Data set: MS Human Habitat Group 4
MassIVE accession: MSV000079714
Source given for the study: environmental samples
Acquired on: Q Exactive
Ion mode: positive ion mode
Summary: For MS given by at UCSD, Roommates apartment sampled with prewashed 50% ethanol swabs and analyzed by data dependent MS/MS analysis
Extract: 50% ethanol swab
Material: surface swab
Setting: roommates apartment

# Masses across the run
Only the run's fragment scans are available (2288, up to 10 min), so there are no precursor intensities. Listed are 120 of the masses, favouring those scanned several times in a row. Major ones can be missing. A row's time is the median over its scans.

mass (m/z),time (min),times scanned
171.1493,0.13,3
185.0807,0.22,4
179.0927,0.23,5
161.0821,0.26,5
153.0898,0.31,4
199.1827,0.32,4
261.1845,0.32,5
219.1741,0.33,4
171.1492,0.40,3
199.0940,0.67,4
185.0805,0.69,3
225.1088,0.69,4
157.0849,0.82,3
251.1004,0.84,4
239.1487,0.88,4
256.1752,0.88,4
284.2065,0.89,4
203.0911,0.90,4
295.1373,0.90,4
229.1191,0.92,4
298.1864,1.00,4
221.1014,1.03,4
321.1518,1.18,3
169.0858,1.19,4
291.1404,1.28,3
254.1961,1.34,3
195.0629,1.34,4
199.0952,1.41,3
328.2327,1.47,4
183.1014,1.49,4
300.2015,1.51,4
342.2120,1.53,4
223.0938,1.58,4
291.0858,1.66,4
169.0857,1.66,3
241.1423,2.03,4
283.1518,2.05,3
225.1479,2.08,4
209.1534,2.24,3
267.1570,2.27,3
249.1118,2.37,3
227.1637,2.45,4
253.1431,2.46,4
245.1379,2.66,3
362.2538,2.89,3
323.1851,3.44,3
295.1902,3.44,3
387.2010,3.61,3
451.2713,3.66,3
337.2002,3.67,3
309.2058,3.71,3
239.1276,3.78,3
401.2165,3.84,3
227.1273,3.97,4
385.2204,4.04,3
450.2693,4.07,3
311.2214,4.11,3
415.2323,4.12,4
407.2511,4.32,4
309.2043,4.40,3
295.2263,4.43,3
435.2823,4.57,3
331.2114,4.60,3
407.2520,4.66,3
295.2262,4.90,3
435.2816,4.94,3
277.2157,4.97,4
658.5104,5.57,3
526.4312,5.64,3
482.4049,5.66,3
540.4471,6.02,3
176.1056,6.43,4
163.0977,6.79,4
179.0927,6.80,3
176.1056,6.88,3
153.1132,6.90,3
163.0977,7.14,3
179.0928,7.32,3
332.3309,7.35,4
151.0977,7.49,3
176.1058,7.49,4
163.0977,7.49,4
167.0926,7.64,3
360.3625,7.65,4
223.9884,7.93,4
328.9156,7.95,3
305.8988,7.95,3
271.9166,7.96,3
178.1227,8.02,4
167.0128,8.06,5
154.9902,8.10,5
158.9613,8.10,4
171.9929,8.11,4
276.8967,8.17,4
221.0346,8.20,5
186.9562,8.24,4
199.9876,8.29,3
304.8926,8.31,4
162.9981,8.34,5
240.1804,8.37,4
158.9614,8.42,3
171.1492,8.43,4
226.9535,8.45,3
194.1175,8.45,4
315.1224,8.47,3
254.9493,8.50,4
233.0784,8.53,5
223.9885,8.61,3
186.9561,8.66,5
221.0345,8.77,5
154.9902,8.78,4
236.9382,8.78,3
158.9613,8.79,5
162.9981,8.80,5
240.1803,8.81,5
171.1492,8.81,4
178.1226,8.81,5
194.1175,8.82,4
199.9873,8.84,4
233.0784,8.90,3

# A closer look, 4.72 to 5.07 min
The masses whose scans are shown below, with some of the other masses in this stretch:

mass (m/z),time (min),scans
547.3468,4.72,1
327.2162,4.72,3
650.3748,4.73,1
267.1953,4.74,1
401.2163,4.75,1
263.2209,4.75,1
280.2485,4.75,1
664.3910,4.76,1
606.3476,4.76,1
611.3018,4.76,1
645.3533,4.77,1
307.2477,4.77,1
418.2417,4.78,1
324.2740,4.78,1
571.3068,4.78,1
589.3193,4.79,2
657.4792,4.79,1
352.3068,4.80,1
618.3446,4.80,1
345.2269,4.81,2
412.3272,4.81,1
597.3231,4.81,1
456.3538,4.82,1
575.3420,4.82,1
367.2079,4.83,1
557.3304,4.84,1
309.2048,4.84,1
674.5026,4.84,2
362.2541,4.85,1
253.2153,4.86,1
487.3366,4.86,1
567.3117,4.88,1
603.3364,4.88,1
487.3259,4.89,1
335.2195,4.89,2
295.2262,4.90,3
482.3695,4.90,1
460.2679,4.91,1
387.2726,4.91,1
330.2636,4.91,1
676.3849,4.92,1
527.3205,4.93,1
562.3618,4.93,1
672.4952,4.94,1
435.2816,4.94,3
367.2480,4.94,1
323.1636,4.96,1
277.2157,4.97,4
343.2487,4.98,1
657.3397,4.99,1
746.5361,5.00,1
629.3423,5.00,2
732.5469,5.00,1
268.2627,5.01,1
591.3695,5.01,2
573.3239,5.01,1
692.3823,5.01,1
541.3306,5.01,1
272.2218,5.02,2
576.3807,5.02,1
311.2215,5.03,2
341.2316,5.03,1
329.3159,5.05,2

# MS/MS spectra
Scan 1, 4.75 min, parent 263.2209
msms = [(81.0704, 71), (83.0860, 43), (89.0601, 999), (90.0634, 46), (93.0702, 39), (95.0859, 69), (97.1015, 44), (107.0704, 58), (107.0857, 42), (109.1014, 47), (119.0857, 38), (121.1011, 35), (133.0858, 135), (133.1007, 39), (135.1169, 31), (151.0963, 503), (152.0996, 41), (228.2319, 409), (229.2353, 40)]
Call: Likely 2-[2-(2-octoxyethoxy)ethoxy]ethanol, CCCCCCCCOCCOCCOCCO (C14H30O4, [M+H]+). (p = 0.71). Class: Organooxygen compounds.
Assigned peaks: m/z 81.0704 C6H9+ | m/z 83.0860 C6H11+ | m/z 95.0859 C7H11+ | m/z 97.1015 C7H13+ | m/z 107.0704 C4H11O3+ from *OCCOCCO | m/z 107.0857 C8H11+ | m/z 109.1014 C8H13+ | m/z 151.0963 C6H15O4+ from *OCCOCCOCCO
Possible structures for C14H30O4 [M+H]+ (probability): 2-[2-(2-octoxyethoxy)ethoxy]ethanol, CCCCCCCCOCCOCCOCCO, p=0.71 | 2-[2-[2-(2-ethylhexoxy)ethoxy]ethoxy]ethanol, CCCCC(CC)COCCOCCOCCO, p=0.03 | none of these, p=0.26

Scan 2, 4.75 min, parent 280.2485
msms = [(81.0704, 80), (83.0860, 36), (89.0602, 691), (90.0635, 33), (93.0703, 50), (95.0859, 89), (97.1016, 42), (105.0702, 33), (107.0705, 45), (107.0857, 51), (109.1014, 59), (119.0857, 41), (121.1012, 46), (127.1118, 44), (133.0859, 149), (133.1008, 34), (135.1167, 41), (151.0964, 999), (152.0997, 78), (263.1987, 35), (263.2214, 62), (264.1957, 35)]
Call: Appears at about the same time as scan 1, and the two masses fit one molecule, C14H30O4, as [M+H]+ there and [M+NH4]+ here. [M+NH4]+ of C14H30O4; a weak lead is 2-[2-(2-octoxyethoxy)ethoxy]ethanol, CCCCCCCCOCCOCCOCCO or something close to it. (p = 0.52). Class: Organooxygen compounds.
Assigned peaks: m/z 81.0704 C6H9+ | m/z 93.0703 C7H9+ | m/z 95.0859 C7H11+ | m/z 97.1016 C7H13+ | m/z 107.0705 C4H11O3+ | m/z 107.0857 C8H11+ | m/z 109.1014 C8H13+ | m/z 119.0857 C9H11+ | m/z 121.1012 C9H13+ | m/z 127.1118 C8H15O+ | m/z 135.1167 C10H15+ | m/z 151.0964 C6H15O4+ | m/z 263.2214 C14H31O4+ (NH3 lost)
Possible structures for C14H30O4 [M+NH4]+ (probability): 2-[2-(2-octoxyethoxy)ethoxy]ethanol, CCCCCCCCOCCOCCOCCO, p=0.43 | none of these, p=0.57

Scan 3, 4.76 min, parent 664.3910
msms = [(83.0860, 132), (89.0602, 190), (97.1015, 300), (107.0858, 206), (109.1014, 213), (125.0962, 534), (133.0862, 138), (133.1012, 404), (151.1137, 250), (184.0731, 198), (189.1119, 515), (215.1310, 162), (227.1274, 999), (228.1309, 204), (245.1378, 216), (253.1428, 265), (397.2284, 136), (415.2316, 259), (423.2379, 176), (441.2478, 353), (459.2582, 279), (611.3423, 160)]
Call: Likely formula C32H54O13 ([M+NH4]+, ion C32H58NO13+). (p = 0.98).
Assigned peaks: m/z 83.0860 C6H11+ | m/z 89.0602 C4H9O2+ | m/z 97.1015 C7H13+ | m/z 107.0858 C8H11+ | m/z 109.1014 C8H13+ | m/z 189.1119 C9H17O4+ | m/z 215.1310 C14H17NO+• | m/z 227.1274 C12H19O4+ | m/z 245.1378 C12H21O5+ | m/z 253.1428 C14H21O4+ | m/z 415.2316 C21H35O8+ | m/z 441.2478 C23H37O8+ | m/z 459.2582 C23H39O9+ | m/z 611.3423 C32H51O11+ (2 H2O + NH3 lost)

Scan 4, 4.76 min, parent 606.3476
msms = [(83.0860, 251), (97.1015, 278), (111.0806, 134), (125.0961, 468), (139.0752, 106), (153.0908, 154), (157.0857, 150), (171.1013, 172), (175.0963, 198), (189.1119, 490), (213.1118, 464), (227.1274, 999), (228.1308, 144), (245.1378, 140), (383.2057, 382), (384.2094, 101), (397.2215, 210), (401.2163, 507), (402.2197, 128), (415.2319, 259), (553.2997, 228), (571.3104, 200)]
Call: Tentative composition C29H52NO12+.
Assigned peaks: m/z 83.0860 C6H11+ | m/z 97.1015 C7H13+ | m/z 111.0806 C7H11O+ | m/z 139.0752 C8H11O2+ | m/z 153.0908 C9H13O2+ | m/z 157.0857 C8H13O3+ | m/z 171.1013 C9H15O3+ | m/z 175.0963 C8H15O4+ | m/z 189.1119 C9H17O4+ | m/z 213.1118 C11H17O4+ | m/z 227.1274 C12H19O4+ | m/z 245.1378 C12H21O5+ | m/z 383.2057 C20H31O7+ | m/z 397.2215 C21H33O7+ | m/z 401.2163 C20H33O8+ | m/z 415.2319 C21H35O8+ | m/z 553.2997 C29H45O10+ (2 H2O + NH3 lost) | m/z 571.3104 C29H47O11+ (H2O + NH3 lost)

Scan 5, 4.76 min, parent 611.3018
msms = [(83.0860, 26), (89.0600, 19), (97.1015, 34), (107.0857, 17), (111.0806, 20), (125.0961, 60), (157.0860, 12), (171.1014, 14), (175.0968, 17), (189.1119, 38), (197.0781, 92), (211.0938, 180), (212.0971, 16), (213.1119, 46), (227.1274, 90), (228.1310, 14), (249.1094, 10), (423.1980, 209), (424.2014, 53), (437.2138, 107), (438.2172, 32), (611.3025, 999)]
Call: Tentative composition C29H48NaO12+.
Assigned peaks: m/z 83.0860 C6H11+ | m/z 89.0600 C4H9O2+ | m/z 97.1015 C7H13+ | m/z 107.0857 C8H11+ | m/z 111.0806 C7H11O+ | m/z 157.0860 C8H13O3+ | m/z 171.1014 C9H15O3+ | m/z 175.0968 C8H15O4+ | m/z 189.1119 C9H17O4+ | m/z 197.0781 C8H14NaO4+ | m/z 211.0938 C9H16NaO4+ | m/z 213.1119 C11H17O4+ | m/z 227.1274 C12H19O4+ | m/z 249.1094 C12H18NaO4+ | m/z 423.1980 C20H32NaO8+ | m/z 437.2138 C21H34NaO8+ | m/z 611.3025 C29H48NaO12+ precursor

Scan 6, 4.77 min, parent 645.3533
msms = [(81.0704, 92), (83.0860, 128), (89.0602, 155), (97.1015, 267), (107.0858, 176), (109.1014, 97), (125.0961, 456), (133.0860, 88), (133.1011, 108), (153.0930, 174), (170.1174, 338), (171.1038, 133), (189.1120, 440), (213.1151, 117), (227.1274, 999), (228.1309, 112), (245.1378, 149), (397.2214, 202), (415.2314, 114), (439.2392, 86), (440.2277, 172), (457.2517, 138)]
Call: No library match. No formula scored well. Small ions: 109.1014 C8H13+, 107.0858 C8H11+, 97.1015 C7H13+, 89.0602 C4H9O2+, 83.0860 C6H11+, 81.0704 C6H9+. Possible markers: 89.0602 (polyethylene glycol unit).

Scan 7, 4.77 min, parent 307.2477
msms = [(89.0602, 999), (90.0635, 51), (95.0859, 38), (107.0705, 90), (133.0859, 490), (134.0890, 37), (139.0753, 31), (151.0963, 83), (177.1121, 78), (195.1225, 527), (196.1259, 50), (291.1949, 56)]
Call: Likely formula C16H34O5 ([M+H]+, ion C16H35O5+). (p = 0.99). Class: Organooxygen compounds.
Assigned peaks: m/z 89.0602 C4H9O2+ | m/z 107.0705 C4H11O3+ | m/z 151.0963 C6H15O4+ | m/z 177.1121 C8H17O4+ | m/z 195.1225 C8H19O5+
Possible structures for C16H34O5 [M+H]+ (probability): CCCCCCCCOCCOCCOCCOCCO, p=0.34 | none of these, p=0.66

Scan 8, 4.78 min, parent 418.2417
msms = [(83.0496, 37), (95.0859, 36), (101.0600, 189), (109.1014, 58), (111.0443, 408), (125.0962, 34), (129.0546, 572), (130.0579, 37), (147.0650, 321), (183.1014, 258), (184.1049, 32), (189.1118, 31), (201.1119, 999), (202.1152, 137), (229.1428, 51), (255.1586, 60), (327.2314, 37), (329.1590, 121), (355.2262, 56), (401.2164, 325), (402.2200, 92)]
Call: Tentative composition C20H36NO8+. A better scan would help confirm this. (p = 0.86).
Assigned peaks: m/z 101.0600 C5H9O2+ | m/z 109.1014 C8H13+ | m/z 111.0443 C6H7O2+ | m/z 129.0546 C6H9O3+ | m/z 147.0650 C6H11O4+ | m/z 183.1014 C10H15O3+ | m/z 201.1119 C10H17O4+ | m/z 255.1586 C14H23O4+ | m/z 329.1590 C16H25O7+ (C4H11NO lost) | m/z 401.2164 C20H33O8+ (NH3 lost)

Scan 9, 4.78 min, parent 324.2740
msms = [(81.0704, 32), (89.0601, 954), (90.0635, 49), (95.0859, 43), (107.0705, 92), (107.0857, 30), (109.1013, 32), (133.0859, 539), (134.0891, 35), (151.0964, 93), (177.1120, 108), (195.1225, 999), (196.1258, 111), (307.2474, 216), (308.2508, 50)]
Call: Elutes with scan 7, and together they fit one molecule, C16H34O5, as [M+H]+ there and [M+NH4]+ here. [M+NH4]+ of C16H34O5; best candidate, uncertain: CCCCCCCCOCCOCCOCCOCCO. (p = 0.63). Class: Organooxygen compounds.
Assigned peaks: m/z 89.0601 C4H9O2+ | m/z 95.0859 C7H11+ | m/z 107.0705 C4H11O3+ | m/z 151.0964 C6H15O4+ | m/z 177.1120 C8H17O4+ | m/z 195.1225 C8H19O5+ | m/z 307.2474 C16H35O5+ (NH3 lost)
Possible structures for C16H34O5 [M+NH4]+ (probability): CCCCCCCCOCCOCCOCCOCCO, p=0.63 | none of these, p=0.37

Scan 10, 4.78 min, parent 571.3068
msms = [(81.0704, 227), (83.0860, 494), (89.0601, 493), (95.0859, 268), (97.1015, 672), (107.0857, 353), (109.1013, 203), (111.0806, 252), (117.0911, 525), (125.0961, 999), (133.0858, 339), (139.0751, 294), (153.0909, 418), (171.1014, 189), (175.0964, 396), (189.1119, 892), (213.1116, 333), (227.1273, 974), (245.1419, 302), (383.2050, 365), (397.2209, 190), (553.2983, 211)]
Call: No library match. Candidate ion formulas, none certain: C24H47N2O13+ 0.57. Assuming C24H47N2O13+: fragment formulas: 553.2983 C24H45N2O12+, 227.1273 C12H19O4+, 213.1116 C11H17O4+, 189.1119 C9H17O4+, 175.0964 C8H15O4+, 171.1014 C9H15O3+, 153.0909 C9H13O2+, 139.0751 C8H11O2+, 117.0911 C6H13O2+, 111.0806 C7H11O+, 109.1013 C8H13+, 107.0857 C8H11+, 97.1015 C7H13+, 95.0859 C7H11+, 89.0601 C4H9O2+, 83.0860 C6H11+, 81.0704 C6H9+. Neutral losses: H2O to 553.2983.

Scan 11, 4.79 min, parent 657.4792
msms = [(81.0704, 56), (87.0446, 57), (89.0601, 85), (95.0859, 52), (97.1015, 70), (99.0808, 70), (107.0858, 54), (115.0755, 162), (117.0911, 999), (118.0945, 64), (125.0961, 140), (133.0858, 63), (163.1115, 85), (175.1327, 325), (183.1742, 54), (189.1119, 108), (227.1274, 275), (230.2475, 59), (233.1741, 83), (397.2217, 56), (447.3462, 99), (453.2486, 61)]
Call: Tentative composition C33H69O12+. This ion alone may not settle the call. (p = 0.72).
Assigned peaks: m/z 81.0704 C6H9+ | m/z 87.0446 C4H7O2+ | m/z 89.0601 C4H9O2+ | m/z 95.0859 C7H11+ | m/z 97.1015 C7H13+ | m/z 99.0808 C6H11O+ | m/z 107.0858 C8H11+ | m/z 115.0755 C6H11O2+ | m/z 117.0911 C6H13O2+ | m/z 163.1115 C11H15O+ | m/z 175.1327 C9H19O3+ | m/z 183.1742 C12H23O+ | m/z 189.1119 C9H17O4+ | m/z 227.1274 C12H19O4+ | m/z 233.1741 C12H25O4+

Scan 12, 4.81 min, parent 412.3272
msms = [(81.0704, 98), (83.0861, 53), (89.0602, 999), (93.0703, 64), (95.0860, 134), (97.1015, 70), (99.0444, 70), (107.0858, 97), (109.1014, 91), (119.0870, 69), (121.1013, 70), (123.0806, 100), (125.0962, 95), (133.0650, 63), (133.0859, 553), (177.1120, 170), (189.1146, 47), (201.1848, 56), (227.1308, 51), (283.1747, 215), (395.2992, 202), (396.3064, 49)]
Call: Likely formula C20H42O7 ([M+NH4]+, ion C20H46NO7+). (p = 0.95). Class: Organooxygen compounds.
Assigned peaks: m/z 81.0704 C6H9+ | m/z 83.0861 C6H11+ | m/z 89.0602 C4H9O2+ | m/z 93.0703 C7H9+ | m/z 95.0860 C7H11+ | m/z 97.1015 C7H13+ | m/z 99.0444 C5H7O2+ | m/z 107.0858 C8H11+ | m/z 109.1014 C8H13+ | m/z 121.1013 C9H13+ | m/z 133.0650 C9H9O+ | m/z 177.1120 C8H17O4+ | m/z 201.1848 C12H25O2+ | m/z 283.1747 C12H27O7+ | m/z 395.2992 C20H43O7+ (NH3 lost)
Possible structures for C20H42O7 [M+NH4]+ (probability): CCCCCCCCOCCOCCOCCOCCOCCOCCO, p=0.38 | CCCCC(CC)COCCOCCOCCOCCOCCOCCO, p=0.04 | none of these, p=0.58

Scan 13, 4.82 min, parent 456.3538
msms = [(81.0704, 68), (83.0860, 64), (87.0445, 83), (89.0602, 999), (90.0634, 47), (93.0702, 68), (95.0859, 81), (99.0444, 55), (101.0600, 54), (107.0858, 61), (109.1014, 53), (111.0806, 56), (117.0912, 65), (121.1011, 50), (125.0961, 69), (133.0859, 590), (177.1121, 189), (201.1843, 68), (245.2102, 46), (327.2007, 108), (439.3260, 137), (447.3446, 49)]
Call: Likely formula C22H46O8 ([M+NH4]+, ion C22H50NO8+). (p = 0.98). Class: Organooxygen compounds.
Assigned peaks: m/z 81.0704 C6H9+ | m/z 83.0860 C6H11+ | m/z 87.0445 C4H7O2+ | m/z 89.0602 C4H9O2+ | m/z 93.0702 C7H9+ | m/z 95.0859 C7H11+ | m/z 99.0444 C5H7O2+ | m/z 101.0600 C5H9O2+ | m/z 107.0858 C8H11+ | m/z 109.1014 C8H13+ | m/z 111.0806 C7H11O+ | m/z 117.0912 C6H13O2+ | m/z 121.1011 C9H13+ | m/z 177.1121 C8H17O4+ | m/z 201.1843 C12H25O2+ | m/z 327.2007 C14H31O8+ | m/z 439.3260 C22H47O8+ (NH3 lost)
Possible structures for C22H46O8 [M+NH4]+ (probability): CCCCCCCCOCCOCCOCCOCCOCCOCCOCCO, p=0.50 | CCCCC(CC)COCCOCCOCCOCCOCCOCCOCCO, p=0.07 | none of these, p=0.43

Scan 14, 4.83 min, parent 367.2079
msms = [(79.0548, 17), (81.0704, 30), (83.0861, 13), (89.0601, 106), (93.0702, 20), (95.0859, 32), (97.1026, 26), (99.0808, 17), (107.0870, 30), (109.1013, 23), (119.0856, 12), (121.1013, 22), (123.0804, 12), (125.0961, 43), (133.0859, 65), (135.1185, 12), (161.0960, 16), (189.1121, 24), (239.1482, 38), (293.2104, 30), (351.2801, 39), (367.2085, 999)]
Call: Likely formula C18H32O6 ([M+Na]+, ion C18H32NaO6+). (p = 0.91). Class: Fatty Acyls. This ion alone may not settle the call.
Assigned peaks: m/z 79.0548 C6H7+ | m/z 81.0704 C6H9+ | m/z 83.0861 C6H11+ | m/z 89.0601 C4H9O2+ | m/z 93.0702 C7H9+ | m/z 95.0859 C7H11+ | m/z 99.0808 C6H11O+ | m/z 109.1013 C8H13+ | m/z 119.0856 C9H11+ | m/z 121.1013 C9H13+ | m/z 161.0960 C11H13O+ | m/z 189.1121 C9H17O4+ | m/z 367.2085 C18H32NaO6+ precursor

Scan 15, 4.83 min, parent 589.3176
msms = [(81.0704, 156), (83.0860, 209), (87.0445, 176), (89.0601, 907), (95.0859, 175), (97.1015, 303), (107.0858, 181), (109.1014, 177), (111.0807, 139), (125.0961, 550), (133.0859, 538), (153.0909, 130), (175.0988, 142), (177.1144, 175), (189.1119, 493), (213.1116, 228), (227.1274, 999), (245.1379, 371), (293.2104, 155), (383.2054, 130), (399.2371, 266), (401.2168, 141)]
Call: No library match. Candidate ion formulas, none certain: C24H49N2O14+ 0.15. Small ions: 111.0807 C7H11O+, 109.1014 C8H13+, 107.0858 C8H11+, 97.1015 C7H13+, 95.0859 C7H11+, 89.0601 C4H9O2+, 87.0445 C4H7O2+, 83.0860 C6H11+, 81.0704 C6H9+. Possible markers: 89.0601 (polyethylene glycol unit).

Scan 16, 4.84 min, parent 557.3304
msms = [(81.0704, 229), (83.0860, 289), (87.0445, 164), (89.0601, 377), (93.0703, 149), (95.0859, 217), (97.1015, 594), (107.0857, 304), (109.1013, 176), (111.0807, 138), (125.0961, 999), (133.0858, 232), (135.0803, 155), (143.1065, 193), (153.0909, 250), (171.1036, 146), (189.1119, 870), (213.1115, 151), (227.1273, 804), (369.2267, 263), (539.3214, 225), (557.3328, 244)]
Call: Ion formula C29H49O10+; adduct and structure open. This ion alone may not settle the call. (p = 0.90).
Assigned peaks: m/z 81.0704 C6H9+ | m/z 83.0860 C6H11+ | m/z 87.0445 C4H7O2+ | m/z 89.0601 C4H9O2+ | m/z 93.0703 C7H9+ | m/z 95.0859 C7H11+ | m/z 97.1015 C7H13+ | m/z 107.0857 C8H11+ | m/z 109.1013 C8H13+ | m/z 111.0807 C7H11O+ | m/z 135.0803 C9H11O+ | m/z 143.1065 C8H15O2+ | m/z 153.0909 C9H13O2+ | m/z 189.1119 C9H17O4+ | m/z 227.1273 C12H19O4+ | m/z 369.2267 C20H33O6+ | m/z 539.3214 C29H47O9+ (H2O lost) | m/z 557.3328 C29H49O10+ precursor

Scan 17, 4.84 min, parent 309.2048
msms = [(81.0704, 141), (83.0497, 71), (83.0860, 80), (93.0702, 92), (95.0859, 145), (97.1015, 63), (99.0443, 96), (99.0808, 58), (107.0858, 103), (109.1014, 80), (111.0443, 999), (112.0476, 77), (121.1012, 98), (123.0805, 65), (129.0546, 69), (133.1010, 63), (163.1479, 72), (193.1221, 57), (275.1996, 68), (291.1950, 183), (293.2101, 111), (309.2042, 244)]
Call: Ion formula C18H29O4+; adduct and structure open. (p = 0.99).
Assigned peaks: m/z 81.0704 C6H9+ | m/z 83.0497 C5H7O+ | m/z 83.0860 C6H11+ | m/z 93.0702 C7H9+ | m/z 95.0859 C7H11+ | m/z 97.1015 C7H13+ | m/z 99.0443 C5H7O2+ | m/z 99.0808 C6H11O+ | m/z 107.0858 C8H11+ | m/z 109.1014 C8H13+ | m/z 111.0443 C6H7O2+ | m/z 121.1012 C9H13+ | m/z 129.0546 C6H9O3+ | m/z 163.1479 C12H19+ | m/z 193.1221 C12H17O2+ | m/z 291.1950 C18H27O3+ (H2O lost) | m/z 309.2042 C18H29O4+ precursor

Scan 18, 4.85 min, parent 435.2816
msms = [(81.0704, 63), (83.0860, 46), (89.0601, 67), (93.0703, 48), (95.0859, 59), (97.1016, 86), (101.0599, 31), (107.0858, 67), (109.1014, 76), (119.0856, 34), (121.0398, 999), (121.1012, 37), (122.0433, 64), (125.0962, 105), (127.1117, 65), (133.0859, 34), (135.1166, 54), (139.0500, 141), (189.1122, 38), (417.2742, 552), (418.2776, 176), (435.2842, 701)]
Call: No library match. No formula scored well. Small ions: 139.0500 C6H7N2O2+, 135.1166 C10H15+, 127.1117 C8H15O+, 109.1014 C8H13+, 107.0858 C8H11+, 97.1016 C7H13+, 95.0859 C7H11+, 89.0601 C4H9O2+, 81.0704 C6H9+.

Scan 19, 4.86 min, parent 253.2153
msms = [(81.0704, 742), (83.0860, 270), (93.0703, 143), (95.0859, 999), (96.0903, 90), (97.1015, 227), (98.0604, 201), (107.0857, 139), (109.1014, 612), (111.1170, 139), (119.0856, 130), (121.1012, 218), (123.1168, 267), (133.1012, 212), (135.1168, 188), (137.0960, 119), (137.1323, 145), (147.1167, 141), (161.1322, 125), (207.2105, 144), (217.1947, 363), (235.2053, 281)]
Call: Ion formula C16H29O2+; adduct and structure open. (p = 1.00). Class: Fatty Acyls.
Assigned peaks: m/z 81.0704 C6H9+ | m/z 83.0860 C6H11+ | m/z 93.0703 C7H9+ | m/z 95.0859 C7H11+ | m/z 97.1015 C7H13+ | m/z 107.0857 C8H11+ | m/z 109.1014 C8H13+ | m/z 111.1170 C8H15+ | m/z 119.0856 C9H11+ | m/z 121.1012 C9H13+ | m/z 123.1168 C9H15+ | m/z 135.1168 C10H15+ | m/z 137.0960 C9H13O+ | m/z 137.1323 C10H17+ | m/z 207.2105 C15H27+ (CH2O2 lost) | m/z 217.1947 C16H25+ (2 H2O lost) | m/z 235.2053 C16H27O+ (H2O lost)

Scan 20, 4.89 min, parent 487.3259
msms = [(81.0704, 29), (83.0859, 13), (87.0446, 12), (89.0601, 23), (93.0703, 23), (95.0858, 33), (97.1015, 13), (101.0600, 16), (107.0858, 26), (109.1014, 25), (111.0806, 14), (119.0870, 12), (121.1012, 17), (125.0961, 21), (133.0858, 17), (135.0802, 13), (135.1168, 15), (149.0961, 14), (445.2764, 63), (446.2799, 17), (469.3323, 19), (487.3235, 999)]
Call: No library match. No formula scored well. Small ions: 149.0961 C10H13O+, 135.1168 C10H15+, 121.1012 C9H13+, 111.0806 C7H11O+, 109.1014 C8H13+, 107.0858 C8H11+, 101.0600 C5H9O2+, 97.1015 C7H13+, 95.0858 C7H11+, 93.0703 C7H9+, 89.0601 C4H9O2+, 87.0446 C4H7O2+, 83.0859 C6H11+, 81.0704 C6H9+. Possible markers: 89.0601 (polyethylene glycol unit).

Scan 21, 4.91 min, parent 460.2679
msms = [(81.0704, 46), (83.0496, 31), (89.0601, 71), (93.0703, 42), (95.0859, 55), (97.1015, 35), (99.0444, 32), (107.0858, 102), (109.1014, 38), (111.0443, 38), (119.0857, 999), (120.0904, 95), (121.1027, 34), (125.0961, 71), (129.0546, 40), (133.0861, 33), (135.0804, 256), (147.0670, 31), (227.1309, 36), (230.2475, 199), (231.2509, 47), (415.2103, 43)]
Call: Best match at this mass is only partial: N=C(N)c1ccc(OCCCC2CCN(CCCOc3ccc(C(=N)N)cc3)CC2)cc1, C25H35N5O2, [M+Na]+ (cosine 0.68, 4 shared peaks). Candidate ion formulas, none certain: C26H38NO6+ 0.34. Small ions: 119.0857 C9H11+, 107.0858 C8H11+, 95.0859 C7H11+, 89.0601 C4H9O2+.

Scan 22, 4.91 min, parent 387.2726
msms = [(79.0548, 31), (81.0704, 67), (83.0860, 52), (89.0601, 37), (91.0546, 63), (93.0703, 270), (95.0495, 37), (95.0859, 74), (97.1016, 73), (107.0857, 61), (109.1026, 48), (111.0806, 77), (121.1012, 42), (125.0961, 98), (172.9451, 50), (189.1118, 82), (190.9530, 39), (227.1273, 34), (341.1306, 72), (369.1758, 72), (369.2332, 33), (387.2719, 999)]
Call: Tentative composition C19H40NaO6+. This ion alone may not settle the call. (p = 0.54).
Assigned peaks: m/z 79.0548 C6H7+ | m/z 81.0704 C6H9+ | m/z 83.0860 C6H11+ | m/z 89.0601 C4H9O2+ | m/z 91.0546 C7H7+ | m/z 93.0703 C7H9+ | m/z 95.0495 C6H7O+ | m/z 95.0859 C7H11+ | m/z 97.1016 C7H13+ | m/z 107.0857 C8H11+ | m/z 111.0806 C7H11O+ | m/z 121.1012 C9H13+ | m/z 189.1118 C9H17O4+ | m/z 387.2719 C19H40NaO6+ precursor

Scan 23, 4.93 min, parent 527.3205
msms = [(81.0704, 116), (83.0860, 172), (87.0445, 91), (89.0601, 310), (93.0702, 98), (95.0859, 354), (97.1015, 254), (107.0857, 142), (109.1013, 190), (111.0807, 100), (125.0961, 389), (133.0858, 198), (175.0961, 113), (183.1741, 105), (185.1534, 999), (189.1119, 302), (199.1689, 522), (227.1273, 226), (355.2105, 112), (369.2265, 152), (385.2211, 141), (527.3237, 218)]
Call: Level 4: C28H47O9+.
Assigned peaks: m/z 81.0704 C6H9+ | m/z 83.0860 C6H11+ | m/z 87.0445 C4H7O2+ | m/z 89.0601 C4H9O2+ | m/z 93.0702 C7H9+ | m/z 95.0859 C7H11+ | m/z 97.1015 C7H13+ | m/z 107.0857 C8H11+ | m/z 109.1013 C8H13+ | m/z 111.0807 C7H11O+ | m/z 175.0961 C8H15O4+ | m/z 183.1741 C12H23O+ | m/z 185.1534 C11H21O2+ | m/z 189.1119 C9H17O4+ | m/z 199.1689 C12H23O2+ | m/z 227.1273 C12H19O4+ | m/z 355.2105 C19H31O6+ | m/z 369.2265 C20H33O6+ | m/z 385.2211 C20H33O7+ | m/z 527.3237 C28H47O9+ precursor

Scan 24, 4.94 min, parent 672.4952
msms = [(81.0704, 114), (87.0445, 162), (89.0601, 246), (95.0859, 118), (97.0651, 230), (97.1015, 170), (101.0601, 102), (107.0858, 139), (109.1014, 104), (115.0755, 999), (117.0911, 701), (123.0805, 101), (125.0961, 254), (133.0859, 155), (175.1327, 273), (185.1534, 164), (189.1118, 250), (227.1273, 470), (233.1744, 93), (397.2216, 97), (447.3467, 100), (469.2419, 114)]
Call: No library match. No formula scored well. Small ions: 117.0911 C6H13O2+, 115.0755 C6H11O2+, 109.1014 C8H13+, 107.0858 C8H11+, 101.0601 C5H9O2+, 97.1015 C7H13+, 97.0651 C6H9O+, 95.0859 C7H11+, 89.0601 C4H9O2+, 87.0445 C4H7O2+, 81.0704 C6H9+. Possible markers: 89.0601 (polyethylene glycol unit).

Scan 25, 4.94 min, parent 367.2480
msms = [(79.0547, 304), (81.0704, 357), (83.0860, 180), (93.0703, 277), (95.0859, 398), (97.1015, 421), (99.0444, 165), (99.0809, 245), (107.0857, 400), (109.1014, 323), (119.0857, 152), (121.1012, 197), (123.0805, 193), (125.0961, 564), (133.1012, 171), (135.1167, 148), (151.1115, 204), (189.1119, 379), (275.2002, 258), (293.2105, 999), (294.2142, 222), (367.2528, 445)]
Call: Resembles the [M+H-H2O]+ spectrum of FA 18:2;O3 (m/z 311.2217); the precursor differs by +C3H4O. That gives C21H35O5+. Treat the relationship as a lead only.
Assigned peaks: m/z 79.0547 C6H7+ | m/z 81.0704 C6H9+ | m/z 83.0860 C6H11+ | m/z 93.0703 C7H9+ | m/z 95.0859 C7H11+ | m/z 97.1015 C7H13+ | m/z 107.0857 C8H11+ | m/z 109.1014 C8H13+ | m/z 119.0857 C9H11+ | m/z 121.1012 C9H13+ | m/z 135.1167 C10H15+ | m/z 151.1115 C10H15O+ | m/z 275.2002 C18H27O2+ (C3H8O3 lost) | m/z 293.2105 C18H29O3+ (C3H6O2 lost) | m/z 367.2528 C21H35O5+ precursor

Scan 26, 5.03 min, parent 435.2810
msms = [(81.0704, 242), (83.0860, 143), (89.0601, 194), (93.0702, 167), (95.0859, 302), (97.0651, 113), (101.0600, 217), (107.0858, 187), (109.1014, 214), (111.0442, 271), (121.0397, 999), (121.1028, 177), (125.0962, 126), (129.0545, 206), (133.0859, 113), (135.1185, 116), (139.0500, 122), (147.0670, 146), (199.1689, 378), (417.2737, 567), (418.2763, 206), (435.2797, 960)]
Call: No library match. No formula scored well. Small ions: 139.0500 C6H7N2O2+, 111.0442 C6H7O2+, 109.1014 C8H13+, 107.0858 C8H11+, 101.0600 C5H9O2+, 97.0651 C6H9O+, 95.0859 C7H11+, 93.0702 C7H9+, 89.0601 C4H9O2+, 83.0860 C6H11+, 81.0704 C6H9+. Possible markers: 89.0601 (polyethylene glycol unit).

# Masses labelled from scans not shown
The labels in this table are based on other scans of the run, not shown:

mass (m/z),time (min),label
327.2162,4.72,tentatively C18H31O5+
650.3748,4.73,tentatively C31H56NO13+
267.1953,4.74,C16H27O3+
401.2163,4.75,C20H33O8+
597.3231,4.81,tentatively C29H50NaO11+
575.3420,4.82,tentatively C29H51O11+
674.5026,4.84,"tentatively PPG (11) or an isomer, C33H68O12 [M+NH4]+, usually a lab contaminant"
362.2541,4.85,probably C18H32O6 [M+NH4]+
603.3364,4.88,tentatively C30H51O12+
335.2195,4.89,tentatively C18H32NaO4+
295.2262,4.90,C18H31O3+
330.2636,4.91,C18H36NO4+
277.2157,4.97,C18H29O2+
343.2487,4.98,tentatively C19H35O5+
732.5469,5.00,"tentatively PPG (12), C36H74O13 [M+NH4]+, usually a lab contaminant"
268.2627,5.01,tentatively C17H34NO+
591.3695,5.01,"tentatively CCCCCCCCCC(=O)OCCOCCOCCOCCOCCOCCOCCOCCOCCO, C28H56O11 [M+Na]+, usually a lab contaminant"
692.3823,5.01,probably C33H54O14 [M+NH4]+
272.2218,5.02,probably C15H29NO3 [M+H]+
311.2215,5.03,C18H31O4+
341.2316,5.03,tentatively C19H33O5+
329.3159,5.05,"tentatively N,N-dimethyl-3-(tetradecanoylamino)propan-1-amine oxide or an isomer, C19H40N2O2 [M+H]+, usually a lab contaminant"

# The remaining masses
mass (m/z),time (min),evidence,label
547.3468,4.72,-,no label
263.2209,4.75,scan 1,"likely 2-[2-(2-octoxyethoxy)ethoxy]ethanol, C14H30O4 [M+H]+, usually a lab contaminant"
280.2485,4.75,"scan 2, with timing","probably [M+NH4]+ of the molecule that gives 263.2209 (likely 2-[2-(2-octoxyethoxy)ethoxy]ethanol), usually a lab contaminant"
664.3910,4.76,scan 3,probably C32H54O13 [M+NH4]+
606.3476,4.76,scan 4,tentatively C29H52NO12+
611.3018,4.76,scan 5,tentatively C29H48NaO12+
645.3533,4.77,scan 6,no label
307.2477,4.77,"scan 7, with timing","probably [M+H]+ of the molecule that gives 324.2740 (tentatively CCCCCCCCOCCOCCOCCOCCO), usually a lab contaminant"
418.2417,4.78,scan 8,tentatively C20H36NO8+
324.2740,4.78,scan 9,"tentatively CCCCCCCCOCCOCCOCCOCCO, C16H34O5 [M+NH4]+, usually a lab contaminant"
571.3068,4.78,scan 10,no label
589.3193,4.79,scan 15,no label
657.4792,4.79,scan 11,tentatively C33H69O12+
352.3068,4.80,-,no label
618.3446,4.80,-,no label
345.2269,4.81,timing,probably [M+H]+ of the molecule that gives 367.2079 (C18H32O6)
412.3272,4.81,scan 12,probably C20H42O7 [M+NH4]+
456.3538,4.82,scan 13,probably C22H46O8 [M+NH4]+
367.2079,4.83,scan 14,probably C18H32O6 [M+Na]+
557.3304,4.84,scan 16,probably C29H49O10+
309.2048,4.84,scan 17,C18H29O4+
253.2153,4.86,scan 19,C16H29O2+
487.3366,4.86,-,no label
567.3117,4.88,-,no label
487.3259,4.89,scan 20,no label
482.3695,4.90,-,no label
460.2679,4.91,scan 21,no label
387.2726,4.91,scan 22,tentatively C19H40NaO6+
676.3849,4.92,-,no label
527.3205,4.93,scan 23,C28H47O9+
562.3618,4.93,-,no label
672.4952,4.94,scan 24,no label
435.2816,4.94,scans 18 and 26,no label
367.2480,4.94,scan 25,C21H35O5+
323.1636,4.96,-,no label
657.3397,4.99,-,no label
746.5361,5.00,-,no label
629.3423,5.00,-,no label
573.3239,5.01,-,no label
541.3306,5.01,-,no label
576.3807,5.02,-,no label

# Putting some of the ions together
- At 4.75 min, 2 masses probably come from one molecule, likely 2-[2-(2-octoxyethoxy)ethoxy]ethanol (C14H30O4), usually a lab contaminant: 263.2209 [M+H]+ and 280.2485 [M+NH4]+.
- At 4.78 min, 2 masses probably come from one molecule, tentatively CCCCCCCCOCCOCCOCCOCCO (C16H34O5), usually a lab contaminant: 324.2740 [M+NH4]+ and 307.2477 [M+H]+.
- At 4.83 min, 2 masses probably come from one molecule, C18H32O6: 367.2079 [M+Na]+ and 345.2269 [M+H]+.